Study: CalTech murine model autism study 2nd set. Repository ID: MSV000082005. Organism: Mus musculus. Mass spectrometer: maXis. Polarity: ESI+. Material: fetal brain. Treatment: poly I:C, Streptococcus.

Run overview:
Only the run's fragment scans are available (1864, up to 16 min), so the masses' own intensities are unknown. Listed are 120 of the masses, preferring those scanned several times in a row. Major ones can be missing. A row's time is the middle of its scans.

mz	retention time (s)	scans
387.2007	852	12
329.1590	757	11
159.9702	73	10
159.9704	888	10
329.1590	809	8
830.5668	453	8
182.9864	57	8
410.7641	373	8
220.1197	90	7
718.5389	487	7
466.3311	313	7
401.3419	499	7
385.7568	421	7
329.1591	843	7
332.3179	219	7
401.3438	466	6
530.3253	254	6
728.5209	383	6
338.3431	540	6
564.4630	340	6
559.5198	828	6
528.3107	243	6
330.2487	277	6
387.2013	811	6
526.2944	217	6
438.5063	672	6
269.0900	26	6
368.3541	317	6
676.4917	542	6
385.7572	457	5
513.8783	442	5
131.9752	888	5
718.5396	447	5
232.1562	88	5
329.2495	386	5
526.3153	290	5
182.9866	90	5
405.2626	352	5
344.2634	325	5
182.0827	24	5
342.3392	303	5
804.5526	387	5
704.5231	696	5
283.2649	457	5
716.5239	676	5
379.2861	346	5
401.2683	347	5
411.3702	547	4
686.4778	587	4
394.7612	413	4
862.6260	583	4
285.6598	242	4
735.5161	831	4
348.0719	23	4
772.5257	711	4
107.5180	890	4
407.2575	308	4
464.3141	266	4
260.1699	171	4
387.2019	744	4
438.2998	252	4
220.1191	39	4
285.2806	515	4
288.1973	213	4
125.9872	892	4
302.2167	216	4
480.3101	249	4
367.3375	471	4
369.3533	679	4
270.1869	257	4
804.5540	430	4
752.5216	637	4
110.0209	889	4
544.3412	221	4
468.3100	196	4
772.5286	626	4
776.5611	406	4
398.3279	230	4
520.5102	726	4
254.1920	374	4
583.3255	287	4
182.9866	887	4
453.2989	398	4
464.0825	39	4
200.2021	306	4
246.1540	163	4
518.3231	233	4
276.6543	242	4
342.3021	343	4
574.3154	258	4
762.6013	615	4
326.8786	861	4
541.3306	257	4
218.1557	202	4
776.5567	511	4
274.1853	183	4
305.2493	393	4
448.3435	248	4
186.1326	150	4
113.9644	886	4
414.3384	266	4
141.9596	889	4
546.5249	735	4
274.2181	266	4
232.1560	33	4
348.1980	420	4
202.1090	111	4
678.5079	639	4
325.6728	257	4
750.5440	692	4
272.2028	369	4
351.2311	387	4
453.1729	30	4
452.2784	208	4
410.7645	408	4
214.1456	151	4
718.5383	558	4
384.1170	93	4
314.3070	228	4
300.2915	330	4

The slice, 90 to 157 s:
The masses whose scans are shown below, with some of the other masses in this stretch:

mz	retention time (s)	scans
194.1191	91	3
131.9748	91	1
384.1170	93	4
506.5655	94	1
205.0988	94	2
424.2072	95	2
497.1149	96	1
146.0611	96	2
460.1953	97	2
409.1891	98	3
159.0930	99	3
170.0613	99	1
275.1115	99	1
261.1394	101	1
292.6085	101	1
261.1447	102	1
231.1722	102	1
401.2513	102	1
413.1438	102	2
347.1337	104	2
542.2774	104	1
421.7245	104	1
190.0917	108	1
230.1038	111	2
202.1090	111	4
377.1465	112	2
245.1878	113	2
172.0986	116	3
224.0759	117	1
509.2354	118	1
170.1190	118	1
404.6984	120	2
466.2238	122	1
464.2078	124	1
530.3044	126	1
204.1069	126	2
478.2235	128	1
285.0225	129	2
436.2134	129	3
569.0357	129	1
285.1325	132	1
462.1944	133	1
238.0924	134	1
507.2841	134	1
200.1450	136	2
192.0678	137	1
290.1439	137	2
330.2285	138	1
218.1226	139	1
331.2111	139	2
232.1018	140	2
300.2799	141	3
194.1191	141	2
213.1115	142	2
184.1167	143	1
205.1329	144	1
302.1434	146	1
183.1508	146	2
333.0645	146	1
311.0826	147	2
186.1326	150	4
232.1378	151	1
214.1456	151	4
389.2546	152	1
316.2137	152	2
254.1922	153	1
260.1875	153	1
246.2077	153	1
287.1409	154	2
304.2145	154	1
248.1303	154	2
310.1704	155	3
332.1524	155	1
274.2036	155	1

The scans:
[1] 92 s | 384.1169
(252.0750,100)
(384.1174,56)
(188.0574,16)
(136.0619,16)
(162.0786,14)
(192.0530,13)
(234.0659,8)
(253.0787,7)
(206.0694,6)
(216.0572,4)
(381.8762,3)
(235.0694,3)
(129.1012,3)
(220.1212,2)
Formula C14H17N5O8, ion [M+H]+. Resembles S-N6-succinyladenosine (O=C(O)CC(Nc1ncnc2c1ncn2C1OC(CO)C(O)C1O)C(=O)O) but not peak for peak; possibly an isomer. Class: Purine nucleosides.
Assigned peaks: 252.0750 = C9H10N5O4+ loss of C5H8O4 | 384.1174 = C14H18N5O8+ precursor

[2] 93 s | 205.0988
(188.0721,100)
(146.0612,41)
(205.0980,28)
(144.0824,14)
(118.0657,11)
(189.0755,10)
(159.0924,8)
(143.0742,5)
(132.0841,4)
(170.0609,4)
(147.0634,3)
[M+H]+ of Tryptophan (C11H12N2O2); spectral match. NC(Cc1c[nH]c2ccccc12)C(=O)O Alternative with the same formula: O=C(O)CNCc1c[nH]c2ccccc12. Belongs to Organoheterocyclic compounds > Indoles and derivatives.
Assigned peaks: 118.0657 = C8H8N+ loss of C3H5NO2 | 144.0824 = C10H10N+ loss of CH3NO2 | 146.0612 = C9H8NO+ loss of C2H5NO | 159.0924 = C10H11N2+ loss of CH2O2 | 170.0609 = C11H8NO+ loss of H2O + NH3 | 188.0721 = C11H10NO2+ loss of NH3 | 205.0980 = C11H13N2O2+ precursor

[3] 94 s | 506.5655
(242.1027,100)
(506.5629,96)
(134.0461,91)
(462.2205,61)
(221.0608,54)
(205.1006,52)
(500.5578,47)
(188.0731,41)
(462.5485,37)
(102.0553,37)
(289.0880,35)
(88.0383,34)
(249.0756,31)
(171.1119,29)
Low-mass fragments fit 102.0553 C4H8NO2+, 88.0383 C3H6NO2+.

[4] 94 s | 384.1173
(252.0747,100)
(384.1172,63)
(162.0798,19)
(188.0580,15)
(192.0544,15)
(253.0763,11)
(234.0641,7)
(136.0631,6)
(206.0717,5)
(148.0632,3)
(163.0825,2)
Neutral formula C14H17N5O8 ([M+H]+); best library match S-N6-succinyladenosine, SMILES C1(O)C(O)C(CO)OC1n1cnc2c(NC(CC(=O)O)C(=O)O)ncnc21. Class: Nucleosides, nucleotides, and analogues / Purine nucleosides.
Assigned peaks: 206.0717 = C13H8N3+ | 252.0747 = C9H10N5O4+ loss of C5H8O4 | 384.1172 = C14H18N5O8+ precursor

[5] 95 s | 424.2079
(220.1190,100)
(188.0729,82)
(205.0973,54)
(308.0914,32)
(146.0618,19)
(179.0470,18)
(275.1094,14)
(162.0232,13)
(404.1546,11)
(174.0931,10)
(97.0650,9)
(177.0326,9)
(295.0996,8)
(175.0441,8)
Ranked ion formulas (unconfirmed): C20H30N3O7+ 0.16.

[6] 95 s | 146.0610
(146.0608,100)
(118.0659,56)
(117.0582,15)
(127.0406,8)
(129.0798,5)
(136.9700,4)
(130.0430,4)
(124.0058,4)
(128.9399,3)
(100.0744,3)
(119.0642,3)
Ion formula C9H8NO+; adduct and structure open. This scan alone may not settle the call. Estimated probability 0.97.
Assigned peaks: 118.0659 = C8H8N+ loss of CO | 146.0608 = C9H8NO+ precursor

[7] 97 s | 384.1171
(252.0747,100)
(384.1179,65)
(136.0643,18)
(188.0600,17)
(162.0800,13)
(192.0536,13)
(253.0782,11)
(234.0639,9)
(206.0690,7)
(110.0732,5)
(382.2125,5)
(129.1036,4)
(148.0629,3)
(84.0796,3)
Formula C14H17N5O8, ion [M+H]+. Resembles S-N6-succinyladenosine (O=C(O)CC(Nc1ncnc2c1ncn2C1OC(CO)C(O)C1O)C(=O)O) but not peak for peak; possibly an isomer. (Nucleosides, nucleotides, and analogues > Purine nucleosides).
Assigned peaks: 252.0747 = C9H10N5O4+ loss of C5H8O4 | 384.1179 = C14H18N5O8+ precursor

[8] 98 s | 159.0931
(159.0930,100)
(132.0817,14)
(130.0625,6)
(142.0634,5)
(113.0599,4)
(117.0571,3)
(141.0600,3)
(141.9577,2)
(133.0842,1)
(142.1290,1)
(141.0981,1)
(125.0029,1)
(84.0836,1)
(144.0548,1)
Ion formula C10H11N2+; adduct and structure open. This scan alone may not settle the call.

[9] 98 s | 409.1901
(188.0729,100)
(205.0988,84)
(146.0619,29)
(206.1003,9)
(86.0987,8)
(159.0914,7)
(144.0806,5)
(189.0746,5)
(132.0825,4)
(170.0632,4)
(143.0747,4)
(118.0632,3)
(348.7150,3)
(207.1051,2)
Comes out with scan 2, and the two masses fit one molecule, C11H12N2O2, as [M+H]+ there and [2M+H]+ here. The ion is then C22H25N4O4+.
Assigned peaks: 86.0987 = C5H12N+ | 132.0825 = C9H10N+ | 144.0806 = C10H10N+ | 146.0619 = C9H8NO+ | 159.0914 = C10H11N2+ | 188.0729 = C11H10NO2+ | 205.0988 = C11H13N2O2+

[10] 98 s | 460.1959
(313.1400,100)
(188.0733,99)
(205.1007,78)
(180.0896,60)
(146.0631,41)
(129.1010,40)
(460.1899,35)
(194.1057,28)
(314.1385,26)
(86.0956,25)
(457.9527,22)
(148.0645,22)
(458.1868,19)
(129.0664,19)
Tentatively 5-methyltetrahydrofolic acid, CN1c2c(nc(N)[nH]c2=O)NCC1CNc1ccc(C(=O)NC(CCC(=O)O)C(=O)O)cc1 (C20H25N7O6, [M+H]+). Estimated probability 0.58.
Possible structures for C20H25N7O6 [M+H]+ (probability): 5-methyltetrahydrofolic acid, CN1c2c(nc(N)[nH]c2=O)NCC1CNc1ccc(C(=O)NC(CCC(=O)O)C(=O)O)cc1, p=58% | Nc1nc2c(c(=O)[nH]1)NC(CCNc1ccc(C(=O)NC(CCC(=O)O)C(=O)O)cc1)CN2, p=11% | something else, p=31%
Assigned peaks: 86.0956 = C5H12N+ | 129.0664 = C5H9N2O2+ | 188.0733 = C11H10NO2+ | 314.1385 = C14H16N7O2+ loss of C6H10O4

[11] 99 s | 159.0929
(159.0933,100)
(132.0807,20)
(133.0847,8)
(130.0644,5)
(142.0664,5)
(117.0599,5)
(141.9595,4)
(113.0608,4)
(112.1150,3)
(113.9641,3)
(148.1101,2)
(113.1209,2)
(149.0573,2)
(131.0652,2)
Ion C10H11N2+, likely [M+H]+ of C10H10N2; structure open. Estimated probability 0.88.
Possible structures for C10H10N2 [M+H]+ (probability): 1,5-Naphthalenediamine, Nc1cccc2c(N)cccc12, p=29% | something else, p=71%
Assigned peaks: 130.0644 = C9H8N+ loss of CH3N | 132.0807 = C9H10N+ loss of HCN | 142.0664 = C10H8N+ loss of NH3 | 159.0933 = C10H11N2+ precursor

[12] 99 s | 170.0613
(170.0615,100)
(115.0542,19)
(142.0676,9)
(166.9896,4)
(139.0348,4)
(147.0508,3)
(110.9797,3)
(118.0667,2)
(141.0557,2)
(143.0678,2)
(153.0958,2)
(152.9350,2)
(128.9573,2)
Ion C11H8NO+, likely [M+H]+ of C11H7NO; structure open. Estimated probability 0.79.
Assigned peaks: 115.0542 = C9H7+ loss of C2HNO | 142.0676 = C10H8N+ loss of CO | 170.0615 = C11H8NO+ precursor

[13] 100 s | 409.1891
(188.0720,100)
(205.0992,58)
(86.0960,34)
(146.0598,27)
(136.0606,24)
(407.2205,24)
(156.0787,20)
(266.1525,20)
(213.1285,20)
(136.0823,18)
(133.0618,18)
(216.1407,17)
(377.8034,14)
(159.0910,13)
Comes out with scan 2, and together they fit one molecule, C11H12N2O2, as [M+H]+ there and [2M+H]+ here. So this ion is probably C22H25N4O4+.
Assigned peaks: 86.0960 = C5H12N+ | 133.0618 = C4H9N2O3+ | 136.0606 = C4H10NO4+ | 156.0787 = C6H10N3O2+ | 188.0720 = C11H10NO2+ | 205.0992 = C11H13N2O2+ | 213.1285 = C15H17O+ loss of C7H8N4O3 | 216.1407 = C14H18NO+ loss of C8H7N3O3 | 266.1525 = C13H20N3O3+ loss of C9H5NO

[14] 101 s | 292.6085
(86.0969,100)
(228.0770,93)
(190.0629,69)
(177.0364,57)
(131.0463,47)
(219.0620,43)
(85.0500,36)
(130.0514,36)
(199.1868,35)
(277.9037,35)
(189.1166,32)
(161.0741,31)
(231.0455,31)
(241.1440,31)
Low-mass fragments fit 86.0969 C5H12N+. Possible markers: 86.0969 (leucine or isoleucine immonium).

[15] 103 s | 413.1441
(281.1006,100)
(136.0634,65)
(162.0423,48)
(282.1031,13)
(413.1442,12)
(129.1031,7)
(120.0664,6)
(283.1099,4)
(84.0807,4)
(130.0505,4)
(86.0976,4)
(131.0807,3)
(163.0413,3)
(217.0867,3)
Tentatively N6-Threonylcarbamoyladenosine, CC(O)C(NC(=O)Nc1ncnc2c1ncn2C1OC(CO)C(O)C1O)C(=O)O (C15H20N6O8, [M+H]+). Estimated probability 0.63. Class: Purine nucleosides.
Possible structures for C15H20N6O8 [M+H]+ (probability): N6-Threonylcarbamoyladenosine, CC(O)C(NC(=O)Nc1ncnc2c1ncn2C1OC(CO)C(O)C1O)C(=O)O, p=63% | something else, p=37%
Assigned peaks: 120.0664 = C4H10NO3+ | 129.1031 = C6H13N2O+ | 136.0634 = C5H6N5+ | 413.1442 = C15H21N6O8+ precursor

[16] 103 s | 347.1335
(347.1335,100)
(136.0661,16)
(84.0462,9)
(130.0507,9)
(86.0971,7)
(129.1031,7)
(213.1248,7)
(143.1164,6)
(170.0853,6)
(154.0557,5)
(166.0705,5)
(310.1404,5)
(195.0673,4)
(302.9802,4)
Low-mass fragments fit 86.0971 C5H12N+, 84.0462 C4H6NO+. Possible markers: 86.0971 (leucine or isoleucine immonium), 84.0462 (glutamate or glutamine fragment).

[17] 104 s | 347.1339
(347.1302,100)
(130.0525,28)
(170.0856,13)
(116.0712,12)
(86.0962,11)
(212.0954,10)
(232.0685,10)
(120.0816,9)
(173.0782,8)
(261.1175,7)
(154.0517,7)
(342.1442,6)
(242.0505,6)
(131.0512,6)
Low-mass fragments fit 116.0712 C5H10NO2+, 86.0962 C5H12N+. Possible markers: 86.0962 (leucine or isoleucine immonium).

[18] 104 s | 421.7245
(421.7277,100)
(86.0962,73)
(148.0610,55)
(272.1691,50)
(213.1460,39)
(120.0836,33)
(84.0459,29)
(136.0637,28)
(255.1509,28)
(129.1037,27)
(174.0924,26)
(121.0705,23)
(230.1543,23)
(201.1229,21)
Low-mass fragments fit 86.0962 C5H12N+, 84.0459 C4H6NO+. Possible markers: 86.0962 (leucine or isoleucine immonium), 84.0459 (glutamate or glutamine fragment).

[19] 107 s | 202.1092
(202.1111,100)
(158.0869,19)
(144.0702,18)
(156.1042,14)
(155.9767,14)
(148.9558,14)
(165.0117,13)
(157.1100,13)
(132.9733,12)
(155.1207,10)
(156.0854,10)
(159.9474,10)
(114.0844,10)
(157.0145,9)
Ion formula C9H16NO4+; adduct and structure open. This scan alone may not settle the call.

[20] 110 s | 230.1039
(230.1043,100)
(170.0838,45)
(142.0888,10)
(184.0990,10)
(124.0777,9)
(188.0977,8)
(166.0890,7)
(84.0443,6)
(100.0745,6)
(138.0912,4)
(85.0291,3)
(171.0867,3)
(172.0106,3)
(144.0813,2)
Tentative composition C10H16NO5+. Estimated probability 0.57.
Assigned peaks: 84.0443 = C4H6NO+ loss of C6H10O4 | 85.0291 = C4H5O2+ loss of C6H11NO3 | 124.0777 = C7H10NO+ loss of C3H6O4 | 138.0912 = C8H12NO+ loss of C2H4O4 | 142.0888 = C7H12NO2+ loss of C3H4O3 | 166.0890 = C9H12NO2+ loss of CH2O2 + H2O | 170.0838 = C8H12NO3+ loss of C2H4O2 | 184.0990 = C9H14NO3+ loss of CH2O2 | 230.1043 = C10H16NO5+ precursor

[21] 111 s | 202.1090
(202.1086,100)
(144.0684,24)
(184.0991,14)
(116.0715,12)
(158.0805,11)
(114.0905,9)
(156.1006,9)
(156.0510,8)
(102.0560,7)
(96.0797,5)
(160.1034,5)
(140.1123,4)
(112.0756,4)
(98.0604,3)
Ion formula C9H16NO4+; adduct and structure open. This scan alone may not settle the call.

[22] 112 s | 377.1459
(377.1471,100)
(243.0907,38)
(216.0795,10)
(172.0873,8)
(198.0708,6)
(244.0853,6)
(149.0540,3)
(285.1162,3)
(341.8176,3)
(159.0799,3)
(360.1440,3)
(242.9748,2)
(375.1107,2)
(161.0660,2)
Tentatively Riboflavin, Cc1cc2nc3c(=O)[nH]c(=O)nc-3n(CC(O)C(O)C(O)CO)c2cc1C (C17H20N4O6, [M+H]+). Estimated probability 0.58. Class: Pteridines and derivatives.
Possible structures for C17H20N4O6 [M+H]+ (probability): Riboflavin, Cc1cc2nc3c(=O)[nH]c(=O)nc-3n(CC(O)C(O)C(O)CO)c2cc1C, p=58% | Cc1ccc2c(nc3c(=O)[nH]c(=O)nc-3n2CC(O)C(O)C(O)CO)c1C, p=9% | something else, p=33%
Assigned peaks: 172.0873 = C10H10N3+ | 216.0795 = C11H10N3O2+ loss of C6H11NO4 | 244.0853 = C10H14NO6+ loss of C7H7N3 | 377.1471 = C17H21N4O6+ precursor

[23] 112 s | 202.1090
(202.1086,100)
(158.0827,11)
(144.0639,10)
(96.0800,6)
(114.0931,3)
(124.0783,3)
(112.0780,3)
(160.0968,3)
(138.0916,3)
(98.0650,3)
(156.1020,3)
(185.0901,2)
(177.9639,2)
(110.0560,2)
Ion C9H16NO4+, likely [M+H]+ of C9H15NO4; structure open. Estimated probability 0.91. Class: Carboxylic acids and derivatives.
Possible structures for C9H15NO4 [M+H]+ (probability): CC(=O)CC(C)NC(C(C)=O)C(=O)O (in silico), p=18% | something else, p=82%
Assigned peaks: 96.0800 = C6H10N+ loss of C3H6O4 | 112.0780 = C6H10NO+ loss of C3H6O3 | 114.0931 = C6H12NO+ loss of C3H4O3 | 124.0783 = C7H10NO+ loss of C2H6O3 | 138.0916 = C8H12NO+ loss of CH2O2 + H2O | 156.1020 = C8H14NO2+ loss of CH2O2 | 158.0827 = C7H12NO3+ loss of C2H4O | 160.0968 = C7H14NO3+ loss of C2H2O | 202.1086 = C9H16NO4+ precursor

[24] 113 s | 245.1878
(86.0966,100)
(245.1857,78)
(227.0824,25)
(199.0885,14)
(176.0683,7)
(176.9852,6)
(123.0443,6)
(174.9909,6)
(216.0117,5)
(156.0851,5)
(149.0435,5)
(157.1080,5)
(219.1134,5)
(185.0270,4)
Ion C12H25N2O3+, likely [M+H]+ of C12H24N2O3; structure open. Estimated probability 0.72. Class: Carboxylic acids and derivatives.
Assigned peaks: 86.0966 = C5H12N+ loss of C7H13NO3 | 123.0443 = C7H7O2+ | 245.1857 = C12H25N2O3+ precursor

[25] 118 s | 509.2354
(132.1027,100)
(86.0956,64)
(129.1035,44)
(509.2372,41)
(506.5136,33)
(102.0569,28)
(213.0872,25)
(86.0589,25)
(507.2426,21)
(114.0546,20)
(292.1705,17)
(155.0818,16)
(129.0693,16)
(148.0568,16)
Ranked ion formulas (unconfirmed): C21H37N2O12+ 0.10. Low-mass fragments fit 102.0569 C4H8NO2+, 86.0956 C5H12N+, 86.0589 C4H8NO+. Possible markers: 86.0956 (leucine or isoleucine immonium).

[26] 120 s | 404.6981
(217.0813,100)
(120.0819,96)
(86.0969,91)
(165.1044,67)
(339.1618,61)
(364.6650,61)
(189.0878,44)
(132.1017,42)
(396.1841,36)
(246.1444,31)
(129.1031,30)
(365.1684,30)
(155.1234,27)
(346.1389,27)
Low-mass fragments fit 86.0969 C5H12N+. Possible markers: 86.0969 (leucine or isoleucine immonium).

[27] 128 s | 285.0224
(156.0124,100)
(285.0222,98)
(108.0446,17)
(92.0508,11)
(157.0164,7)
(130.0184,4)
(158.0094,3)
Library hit: Sulfachloropyridazine; C10H9ClN4O2S; [M+H]+; c1(S(=O)(=O)Nc2ccc(Cl)nn2)ccc(N)cc1. Alternative with the same formula: Sulfaclozine (Nc1ccc(S(=O)(=O)Nc2cncc(Cl)n2)cc1).
Assigned peaks: 92.0508 = C6H6N+ loss of C4H4ClN3O2S | 108.0446 = C6H6NO+ loss of C4H4ClN3OS | 130.0184 = C4H5ClN3+ loss of C6H5NO2S | 156.0124 = C6H6NO2S+ loss of C4H4ClN3 | 285.0222 = C10H10ClN4O2S+ precursor

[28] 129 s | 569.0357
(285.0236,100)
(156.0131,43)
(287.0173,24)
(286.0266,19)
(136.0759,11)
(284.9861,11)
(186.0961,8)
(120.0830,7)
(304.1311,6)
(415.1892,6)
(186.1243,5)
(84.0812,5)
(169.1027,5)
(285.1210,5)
Appears at about the same time as scan 27, and the two masses fit one molecule, C10H9ClN4O2S, as [M+H]+ there and [2M+H]+ here. Tentatively Sulfachloropyridazine, Nc1ccc(S(=O)(=O)Nc2ccc(Cl)nn2)cc1 or a related isomer (C10H9ClN4O2S, [2M+H]+). This ion alone may not settle the call. Estimated probability 0.69.
Assigned peaks: 84.0812 = C5H10N+ | 120.0830 = C8H10N+ | 136.0759 = C8H10NO+ | 169.1027 = C13H13+

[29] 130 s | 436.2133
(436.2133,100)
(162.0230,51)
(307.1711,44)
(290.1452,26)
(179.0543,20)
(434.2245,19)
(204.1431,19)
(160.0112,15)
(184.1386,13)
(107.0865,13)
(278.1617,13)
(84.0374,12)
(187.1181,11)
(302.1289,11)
Ion C18H34N3O7S+, likely [M+H]+ of C18H33N3O7S; structure open. This scan alone may not settle the call. Estimated probability 0.74.
Possible structures for C18H33N3O7S [M+H]+ (probability): CCCCCCC(O)CSCC(NC(=O)CCC(N)C(=O)O)C(=O)NCC(=O)O (in silico), p=6% | NC(CCC(=O)NC(CSCCCCCCCCO)C(=O)NCC(=O)O)C(=O)O (in silico), p=5% | Glutamyl-S-(C8H17O)-cysteinylglycine, CCCCCCCC(O)SCC(NC(=O)CCC(N)C(=O)O)C(=O)NCC(=O)O, p=3% | something else, p=86%
Assigned peaks: 107.0865 = C8H11+ | 162.0230 = C5H8NO3S+ | 179.0543 = C10H11OS+ | 187.1181 = C10H19OS+ | 204.1431 = C10H22NOS+ | 290.1452 = C13H24NO4S+ loss of C5H10N2O3 | 307.1711 = C13H27N2O4S+ loss of C5H7NO3 | 436.2133 = C18H34N3O7S+ precursor

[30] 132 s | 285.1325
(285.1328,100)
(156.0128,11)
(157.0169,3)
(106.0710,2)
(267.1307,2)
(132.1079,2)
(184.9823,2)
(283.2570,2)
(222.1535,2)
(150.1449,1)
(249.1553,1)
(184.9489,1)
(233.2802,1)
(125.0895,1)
Tentative composition C12H22NaO6+. This ion alone may not settle the call.

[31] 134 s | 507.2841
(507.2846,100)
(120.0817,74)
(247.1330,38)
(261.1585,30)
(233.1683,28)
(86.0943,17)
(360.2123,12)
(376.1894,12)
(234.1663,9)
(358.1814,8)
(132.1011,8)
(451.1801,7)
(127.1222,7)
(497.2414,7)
Tentative composition C25H39N4O7+. Estimated probability 0.57.
Assigned peaks: 120.0817 = C8H10N+ | 127.1222 = C7H15N2+ | 233.1683 = C14H21N2O+ | 261.1585 = C10H21N4O4+ | 507.2846 = C25H39N4O7+ precursor

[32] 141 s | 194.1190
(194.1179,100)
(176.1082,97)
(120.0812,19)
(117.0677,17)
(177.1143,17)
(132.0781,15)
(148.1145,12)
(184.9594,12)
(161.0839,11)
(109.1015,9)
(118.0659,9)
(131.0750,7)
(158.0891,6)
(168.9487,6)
Ion formula C11H16NO2+; adduct and structure open. Estimated probability 0.97.
Assigned peaks: 109.1015 = C8H13+ loss of C3H3NO2 | 118.0659 = C8H8N+ loss of C3H8O2 | 120.0812 = C8H10N+ loss of C3H6O2 | 148.1145 = C10H14N+ loss of CH2O2 | 176.1082 = C11H14NO+ loss of H2O | 194.1179 = C11H16NO2+ precursor

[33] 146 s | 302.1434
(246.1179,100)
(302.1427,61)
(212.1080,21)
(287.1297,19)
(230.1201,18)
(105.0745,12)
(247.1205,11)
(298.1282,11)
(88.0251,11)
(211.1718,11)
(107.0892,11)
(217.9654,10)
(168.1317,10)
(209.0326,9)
Ranked ion formulas (unconfirmed): C14H24NO4S+ 0.13.

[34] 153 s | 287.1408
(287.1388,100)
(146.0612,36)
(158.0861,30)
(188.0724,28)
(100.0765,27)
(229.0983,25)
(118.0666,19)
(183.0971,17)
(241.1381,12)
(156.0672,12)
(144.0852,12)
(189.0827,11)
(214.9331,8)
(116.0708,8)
Ion C16H19N2O3+, likely [M+H]+ of C16H18N2O3; structure open. Estimated probability 0.82.
Possible structures for C16H18N2O3 [M+H]+ (probability): CC(=O)C=C(C)NC(Cc1c[nH]c2ccccc12)C(=O)O, p=38% | 3-(1H-indol-3-yl)-2-(pent-4-enoylamino)propanoic acid, C=CCCC(=O)NC(Cc1c[nH]c2ccccc12)C(=O)O, p=8% | CC(O)=CC(C)=NC(Cc1c[nH]c2ccccc12)C(=O)O, p=6% | CC(=O)CC(C)=NC(Cc1c[nH]c2ccccc12)C(=O)O, p=6% | O=C(NC(Cc1c[nH]c2ccccc12)C(=O)O)C1CCC1, p=4% | something else, p=38%
Assigned peaks: 100.0765 = C5H10NO+ loss of C11H9NO2 | 116.0708 = C5H10NO2+ loss of C11H9NO | 118.0666 = C8H8N+ loss of C8H11NO3 | 146.0612 = C9H8NO+ loss of C7H11NO2 | 156.0672 = C7H10NO3+ loss of C9H9N | 188.0724 = C11H10NO2+ loss of C5H9NO | 229.0983 = C13H13N2O2+ loss of C3H6O | 287.1388 = C16H19N2O3+ precursor

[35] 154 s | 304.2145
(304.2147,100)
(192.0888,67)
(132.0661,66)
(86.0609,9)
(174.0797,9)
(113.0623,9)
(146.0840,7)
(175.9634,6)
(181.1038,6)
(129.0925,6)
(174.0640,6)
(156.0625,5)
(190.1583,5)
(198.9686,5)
Ranked ion formulas (unconfirmed): C15H30NO5+ 0.33. Low-mass fragments fit 132.0661 C5H10NO3+, 86.0609 C4H8NO+.

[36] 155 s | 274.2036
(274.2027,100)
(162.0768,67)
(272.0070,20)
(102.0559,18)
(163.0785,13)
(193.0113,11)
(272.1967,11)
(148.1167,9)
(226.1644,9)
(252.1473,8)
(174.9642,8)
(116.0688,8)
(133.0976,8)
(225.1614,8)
Ranked ion formulas (unconfirmed): C14H28NO4+ 0.23. Low-mass fragments fit 102.0559 C4H8NO2+.

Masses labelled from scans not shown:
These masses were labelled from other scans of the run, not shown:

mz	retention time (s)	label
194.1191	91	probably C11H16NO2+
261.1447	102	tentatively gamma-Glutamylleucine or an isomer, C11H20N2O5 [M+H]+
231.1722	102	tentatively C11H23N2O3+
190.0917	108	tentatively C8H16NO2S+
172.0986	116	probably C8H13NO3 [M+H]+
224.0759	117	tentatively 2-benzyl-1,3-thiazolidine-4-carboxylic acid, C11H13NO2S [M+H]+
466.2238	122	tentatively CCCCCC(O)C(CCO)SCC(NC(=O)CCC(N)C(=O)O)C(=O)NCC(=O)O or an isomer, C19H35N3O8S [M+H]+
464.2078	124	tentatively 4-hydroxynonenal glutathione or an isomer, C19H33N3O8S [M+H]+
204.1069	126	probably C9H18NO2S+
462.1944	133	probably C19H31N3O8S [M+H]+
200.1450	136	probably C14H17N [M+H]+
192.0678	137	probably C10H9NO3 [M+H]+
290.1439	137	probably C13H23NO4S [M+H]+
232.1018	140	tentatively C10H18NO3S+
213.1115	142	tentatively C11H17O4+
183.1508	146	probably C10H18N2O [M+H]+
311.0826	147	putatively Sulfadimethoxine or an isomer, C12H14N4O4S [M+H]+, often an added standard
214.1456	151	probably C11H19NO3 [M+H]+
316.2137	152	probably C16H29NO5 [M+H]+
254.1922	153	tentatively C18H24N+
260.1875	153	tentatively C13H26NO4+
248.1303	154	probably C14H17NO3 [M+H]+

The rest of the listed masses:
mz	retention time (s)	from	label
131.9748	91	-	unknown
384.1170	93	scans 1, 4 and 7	putatively S-N6-succinyladenosine, C14H17N5O8 [M+H]+
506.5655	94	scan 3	unknown
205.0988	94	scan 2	putatively Tryptophan or an isomer, C11H12N2O2 [M+H]+
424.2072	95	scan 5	unknown
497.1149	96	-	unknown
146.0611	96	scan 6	probably C9H8NO+
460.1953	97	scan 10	tentatively 5-methyltetrahydrofolic acid, C20H25N7O6 [M+H]+
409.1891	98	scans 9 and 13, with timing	probably [2M+H]+ of the molecule that gives 205.0988 (putatively Tryptophan or an isomer)
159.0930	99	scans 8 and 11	probably C10H10N2 [M+H]+
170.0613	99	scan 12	probably C11H7NO [M+H]+
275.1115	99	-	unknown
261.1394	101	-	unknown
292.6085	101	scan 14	unknown
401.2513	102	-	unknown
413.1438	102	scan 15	tentatively N6-Threonylcarbamoyladenosine, C15H20N6O8 [M+H]+
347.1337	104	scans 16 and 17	unknown
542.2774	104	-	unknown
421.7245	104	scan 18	unknown
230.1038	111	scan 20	tentatively C10H16NO5+
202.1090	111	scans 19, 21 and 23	probably C9H15NO4 [M+H]+
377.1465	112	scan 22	tentatively Riboflavin, C17H20N4O6 [M+H]+
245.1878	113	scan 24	probably C12H24N2O3 [M+H]+
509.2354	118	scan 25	unknown
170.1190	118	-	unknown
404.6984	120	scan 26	unknown
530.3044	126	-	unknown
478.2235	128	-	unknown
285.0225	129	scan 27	putatively Sulfachloropyridazine or an isomer, C10H9ClN4O2S [M+H]+, often an added standard
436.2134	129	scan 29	probably C18H33N3O7S [M+H]+
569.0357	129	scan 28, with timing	probably [2M+H]+ of the molecule that gives 285.0225 (putatively Sulfachloropyridazine or an isomer), often an added standard
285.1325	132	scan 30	tentatively C12H22NaO6+
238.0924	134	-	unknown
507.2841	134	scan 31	tentatively C25H39N4O7+
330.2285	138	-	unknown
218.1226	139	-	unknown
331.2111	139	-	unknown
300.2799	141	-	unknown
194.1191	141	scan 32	C11H16NO2+
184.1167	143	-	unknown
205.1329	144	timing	probably [M+Na]+ of the molecule that gives 183.1508 (C10H18N2O)
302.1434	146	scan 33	unknown
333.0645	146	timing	probably [M+Na]+ of the molecule that gives 311.0826 (putatively Sulfadimethoxine or an isomer), often an added standard
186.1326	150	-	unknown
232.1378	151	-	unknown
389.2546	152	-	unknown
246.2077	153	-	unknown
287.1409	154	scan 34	probably C16H18N2O3 [M+H]+
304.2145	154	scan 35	unknown
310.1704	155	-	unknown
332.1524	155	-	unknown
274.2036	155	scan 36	unknown

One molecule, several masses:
- At 94 s, 2 masses probably come from one molecule, putatively Tryptophan or an isomer (C11H12N2O2): 205.0988 [M+H]+ and 409.1891 [2M+H]+.
- At 129 s, 2 masses probably come from one molecule, putatively Sulfachloropyridazine or an isomer (C10H9ClN4O2S), often an added standard: 285.0225 [M+H]+ and 569.0357 [2M+H]+.
- At 146 s, 2 masses probably come from one molecule, C10H18N2O: 183.1508 [M+H]+ and 205.1329 [M+Na]+.
- At 147 s, 2 masses probably come from one molecule, putatively Sulfadimethoxine or an isomer (C12H14N4O4S), often an added standard: 311.0826 [M+H]+ and 333.0645 [M+Na]+.